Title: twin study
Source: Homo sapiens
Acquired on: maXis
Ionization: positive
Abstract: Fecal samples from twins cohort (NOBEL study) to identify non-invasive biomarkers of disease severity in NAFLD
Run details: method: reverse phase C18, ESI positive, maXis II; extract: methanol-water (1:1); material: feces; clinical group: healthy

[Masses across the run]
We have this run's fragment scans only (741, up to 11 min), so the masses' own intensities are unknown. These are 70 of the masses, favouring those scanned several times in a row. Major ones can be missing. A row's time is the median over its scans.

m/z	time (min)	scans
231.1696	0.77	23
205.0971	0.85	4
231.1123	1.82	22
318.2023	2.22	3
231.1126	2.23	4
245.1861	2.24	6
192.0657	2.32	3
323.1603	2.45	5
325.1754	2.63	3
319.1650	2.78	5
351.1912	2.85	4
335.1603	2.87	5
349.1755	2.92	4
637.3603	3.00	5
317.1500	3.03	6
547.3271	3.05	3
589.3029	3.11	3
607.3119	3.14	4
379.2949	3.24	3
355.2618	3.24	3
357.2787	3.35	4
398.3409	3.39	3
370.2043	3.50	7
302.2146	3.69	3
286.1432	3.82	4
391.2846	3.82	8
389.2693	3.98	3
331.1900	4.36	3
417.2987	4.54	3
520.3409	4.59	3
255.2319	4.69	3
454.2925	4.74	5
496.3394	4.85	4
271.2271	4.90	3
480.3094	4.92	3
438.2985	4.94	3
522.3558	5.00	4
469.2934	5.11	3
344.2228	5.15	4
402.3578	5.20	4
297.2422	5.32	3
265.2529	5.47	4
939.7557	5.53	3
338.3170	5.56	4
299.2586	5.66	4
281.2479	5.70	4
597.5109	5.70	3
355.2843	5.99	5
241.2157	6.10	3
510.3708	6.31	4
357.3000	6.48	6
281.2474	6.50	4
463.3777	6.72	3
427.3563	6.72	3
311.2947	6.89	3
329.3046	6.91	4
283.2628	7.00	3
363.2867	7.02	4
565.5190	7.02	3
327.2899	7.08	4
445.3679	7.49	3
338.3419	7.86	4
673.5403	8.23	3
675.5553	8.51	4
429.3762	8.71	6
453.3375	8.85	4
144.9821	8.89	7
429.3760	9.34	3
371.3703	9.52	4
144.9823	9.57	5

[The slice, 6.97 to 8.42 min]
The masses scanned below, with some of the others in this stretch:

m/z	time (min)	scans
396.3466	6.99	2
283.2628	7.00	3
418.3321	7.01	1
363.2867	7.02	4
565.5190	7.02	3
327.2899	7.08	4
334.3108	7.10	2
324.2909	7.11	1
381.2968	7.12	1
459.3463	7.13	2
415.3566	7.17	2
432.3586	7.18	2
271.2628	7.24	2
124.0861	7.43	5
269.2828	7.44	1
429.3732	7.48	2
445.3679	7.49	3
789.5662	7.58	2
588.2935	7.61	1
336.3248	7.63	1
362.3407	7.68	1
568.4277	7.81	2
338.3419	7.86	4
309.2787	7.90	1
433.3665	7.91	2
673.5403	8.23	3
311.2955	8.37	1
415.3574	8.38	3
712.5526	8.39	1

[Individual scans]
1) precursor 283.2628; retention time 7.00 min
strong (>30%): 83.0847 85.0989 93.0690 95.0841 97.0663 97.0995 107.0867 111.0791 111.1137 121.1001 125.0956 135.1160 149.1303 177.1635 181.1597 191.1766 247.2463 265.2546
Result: Composition C18H35O2+; not identified further. This scan alone may not settle the call.

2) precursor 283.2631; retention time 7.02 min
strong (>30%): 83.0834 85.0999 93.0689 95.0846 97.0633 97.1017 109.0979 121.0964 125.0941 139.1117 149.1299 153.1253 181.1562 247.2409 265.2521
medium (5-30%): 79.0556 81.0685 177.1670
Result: Composition C18H35O2+; not identified further. This scan alone may not settle the call. Some main peaks are unassigned, so the spectrum may be mixed.

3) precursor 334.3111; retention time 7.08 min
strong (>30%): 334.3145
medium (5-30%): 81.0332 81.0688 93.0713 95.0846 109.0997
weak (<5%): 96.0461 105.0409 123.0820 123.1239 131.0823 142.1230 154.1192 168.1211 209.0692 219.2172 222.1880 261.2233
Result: Fragments with one fitting formula: 142.1230 C8H16NO+, 95.0846 C7H11+. Ranked ion formulas (unconfirmed): C22H40NO+, score 0.39.

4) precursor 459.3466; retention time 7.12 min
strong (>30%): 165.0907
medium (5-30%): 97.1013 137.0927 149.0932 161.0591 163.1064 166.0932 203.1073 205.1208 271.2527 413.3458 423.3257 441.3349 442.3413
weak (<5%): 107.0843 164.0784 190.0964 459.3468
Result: Likely formula C29H46O4 ([M+H]+, ion C29H47O4+). Likely class: Prenol lipids.
Assigned peaks:
- 459.3468: C29H47O4+ (precursor)
- 441.3349: C29H45O3+ (loss of H2O)
- 423.3257: C29H43O2+ (loss of 2 H2O)
- 205.1208: C13H17O2+
- 203.1073: C13H15O2+
- 165.0907: C10H13O2+
- 161.0591: C10H9O2+
- 107.0843: C8H11+
- 97.1013: C7H13+

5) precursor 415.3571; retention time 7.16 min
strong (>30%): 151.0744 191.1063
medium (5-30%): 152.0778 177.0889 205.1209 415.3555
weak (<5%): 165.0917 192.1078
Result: Likely formula C28H46O2 ([M+H]+, ion C28H47O2+). Likely class: Prenol lipids.
Assigned peaks:
- 415.3555: C28H47O2+ (precursor)
- 205.1209: C13H17O2+
- 191.1063: C12H15O2+
- 151.0744: C9H11O2+
Ranked candidates for C28H46O2 [M+H]+:
- CC(C)=CCCC(C)CCCC(C)CCCC1(C)CCc2cc(O)c(C)c(C)c2O1 (0.28)
- CC(C)=CCCC(C)CCCC(C)CCCC1(C)CCc2c(C)c(O)cc(C)c2O1 (0.13)
- not listed (0.59)

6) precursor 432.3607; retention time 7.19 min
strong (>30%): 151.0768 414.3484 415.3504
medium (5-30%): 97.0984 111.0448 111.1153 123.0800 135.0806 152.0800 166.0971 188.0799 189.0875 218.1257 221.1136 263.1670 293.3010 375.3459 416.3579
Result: Mass differences fit H2O to 414.3484. Fragments with one fitting formula: 135.0806 C9H11O+.

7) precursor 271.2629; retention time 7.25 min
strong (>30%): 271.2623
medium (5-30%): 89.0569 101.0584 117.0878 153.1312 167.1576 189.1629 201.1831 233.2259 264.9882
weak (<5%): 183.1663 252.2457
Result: Likely formula C17H34O2 ([M+H]+, ion C17H35O2+).

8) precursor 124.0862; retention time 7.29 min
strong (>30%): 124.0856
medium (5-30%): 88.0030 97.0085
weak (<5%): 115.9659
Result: Tentative composition C6H10N3+. This scan alone may not settle the call.

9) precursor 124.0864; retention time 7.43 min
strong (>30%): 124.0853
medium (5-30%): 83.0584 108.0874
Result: Composition C6H10N3+; not identified further. This scan alone may not settle the call.

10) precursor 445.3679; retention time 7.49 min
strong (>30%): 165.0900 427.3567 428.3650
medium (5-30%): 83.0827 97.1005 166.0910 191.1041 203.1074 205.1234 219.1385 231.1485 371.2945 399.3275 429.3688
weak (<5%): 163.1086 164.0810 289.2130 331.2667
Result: Likely formula C29H48O3 ([M+H]+, ion C29H49O3+). Likely class: Prenol lipids.
Assigned peaks:
- 428.3650: C29H48O2+•
- 427.3567: C29H47O2+ (loss of H2O)
- 371.2945: C25H39O2+ (loss of C4H10O)
- 219.1385: C14H19O2+
- 165.0900: C10H13O2+
- 97.1005: C7H13+
Ranked candidates for C29H48O3 [M+H]+:
- Cc1c(C)c2c(c(C)c1O)CC(=O)C(C)(CCCC(C)CCCC(C)CCCC(C)C)O2 (0.04)
- Cc1c(C)c2c(c(C)c1O)CCC(C)(CCCC(C)CCCC(C)CCCC(C)C=O)O2 (in silico) (0.03)
- Cc1c(C)c2c(c(C)c1O)CCC(C)(CCCC(C)CCCC(C)CCCC1(C)CO1)O2 (in silico) (0.03)
- not listed (0.90)

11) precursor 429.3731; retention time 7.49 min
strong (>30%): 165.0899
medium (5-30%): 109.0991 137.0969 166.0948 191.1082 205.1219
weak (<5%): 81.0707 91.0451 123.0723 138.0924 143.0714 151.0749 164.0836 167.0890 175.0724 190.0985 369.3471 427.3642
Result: Composition C29H49O2+; not identified further. This scan alone may not settle the call.
Assigned peaks:
- 205.1219: C13H17O2+
- 165.0899: C10H13O2+
- 151.0749: C9H11O2+

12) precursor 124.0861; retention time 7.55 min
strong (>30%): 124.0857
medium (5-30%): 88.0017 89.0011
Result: Tentative composition C6H10N3+. This scan alone may not settle the call.

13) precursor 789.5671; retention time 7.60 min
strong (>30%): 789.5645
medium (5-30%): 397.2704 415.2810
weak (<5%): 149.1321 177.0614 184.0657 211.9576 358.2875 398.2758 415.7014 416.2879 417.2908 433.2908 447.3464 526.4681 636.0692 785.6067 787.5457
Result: Tentative composition C48H78NaO7+. This scan alone may not settle the call.
Assigned peaks:
- 789.5645: C48H78NaO7+ (precursor)
- 447.3464: C28H47O4+
- 416.2879: C24H41NaO4+•
- 149.1321: C11H17+
Ranked candidates for C48H78O7 [M+Na]+:
- CC(CCC(=O)O)C1CCC2C3C(O)CC4CC(OC(=O)CCC(C)C5CCC6C7CCC8CC(O)CCC8(C)C7CC(O)C56C)CCC4(C)C3CCC12C (0.03)
- CC(CCC(=O)OC1CCC2(C)C(C1)CC(O)C1C2CCC2(C)C(C(C)CCC(=O)O)CCC12)C1CCC2C3C(O)CC4CC(O)CCC4(C)C3CCC12C (0.03)
- CC(CCC(=O)OC1CCC2(C)C(CCC3C2CC(O)C2(C)C(C(C)CCC(=O)O)CCC32)C1)C1CCC2C3CCC4CC(O)CCC4(C)C3CC(O)C12C (0.03)
- CC(CCC(=O)OC1CC2C(CCC3CC(O)CCC32C)C2CCC(C(C)CCC(=O)O)C12C)C1CCC2C3CCC4CC(O)CCC4(C)C3CC(O)C12C (0.03)
- not listed (0.88)

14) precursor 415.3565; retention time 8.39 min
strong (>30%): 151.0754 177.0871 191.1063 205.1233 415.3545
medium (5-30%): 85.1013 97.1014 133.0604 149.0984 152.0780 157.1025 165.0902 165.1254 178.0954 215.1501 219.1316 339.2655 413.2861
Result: Composition C28H47O2+; not identified further.
Assigned peaks:
- 415.3545: C28H47O2+ (precursor)
- 191.1063: C12H15O2+
- 165.0902: C10H13O2+
- 151.0754: C9H11O2+
- 97.1014: C7H13+
- 85.1013: C6H13+
Ranked candidates for C28H46O2 [M+H]+:
- CC(C)=CCCC(C)CCCC(C)CCCC1(C)CCc2cc(O)c(C)c(C)c2O1 (0.18)
- CC(=CCCC(C)CCCC1(C)CCc2cc(O)c(C)c(C)c2O1)CCCC(C)C (0.12)
- CC(=CCCC(C)CCCC1(C)CCc2c(C)c(O)cc(C)c2O1)CCCC(C)C (0.09)
- CC(C)=CCCC(C)CCCC(C)CCCC1(C)CCc2c(C)c(O)cc(C)c2O1 (0.08)
- CC(=CCCC1(C)CCc2cc(O)c(C)c(C)c2O1)CCCC(C)CCCC(C)C (0.06)
- not listed (0.47)

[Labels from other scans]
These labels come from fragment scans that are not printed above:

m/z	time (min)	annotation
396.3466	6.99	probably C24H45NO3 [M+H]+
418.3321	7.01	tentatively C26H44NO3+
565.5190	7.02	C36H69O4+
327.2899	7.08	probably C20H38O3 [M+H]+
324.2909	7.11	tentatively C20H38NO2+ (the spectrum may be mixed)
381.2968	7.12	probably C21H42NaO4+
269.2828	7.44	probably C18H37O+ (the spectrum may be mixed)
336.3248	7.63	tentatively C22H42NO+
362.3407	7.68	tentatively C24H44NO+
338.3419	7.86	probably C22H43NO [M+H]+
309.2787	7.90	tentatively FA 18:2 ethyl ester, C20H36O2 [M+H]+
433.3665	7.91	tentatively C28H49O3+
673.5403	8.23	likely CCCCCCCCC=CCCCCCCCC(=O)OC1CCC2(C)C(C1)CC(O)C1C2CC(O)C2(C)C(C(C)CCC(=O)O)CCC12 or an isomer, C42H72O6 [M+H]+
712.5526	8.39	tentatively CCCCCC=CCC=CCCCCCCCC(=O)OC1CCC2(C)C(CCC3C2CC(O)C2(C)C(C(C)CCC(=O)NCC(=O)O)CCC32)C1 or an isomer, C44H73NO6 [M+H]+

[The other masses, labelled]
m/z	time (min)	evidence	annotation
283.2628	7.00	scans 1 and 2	probably C18H35O2+
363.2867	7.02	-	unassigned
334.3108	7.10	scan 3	unassigned
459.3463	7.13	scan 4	probably C29H46O4 [M+H]+
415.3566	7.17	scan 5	probably C28H46O2 [M+H]+
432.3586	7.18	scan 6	unassigned
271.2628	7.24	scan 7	probably C17H34O2 [M+H]+
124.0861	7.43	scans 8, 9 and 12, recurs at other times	tentatively C6H10N3+ (perhaps background, or a peak's tail)
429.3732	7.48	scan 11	probably C29H49O2+
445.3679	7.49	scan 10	probably C29H48O3 [M+H]+
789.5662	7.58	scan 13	tentatively C48H78NaO7+
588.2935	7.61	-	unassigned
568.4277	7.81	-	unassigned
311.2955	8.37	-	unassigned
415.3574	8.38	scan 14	C28H47O2+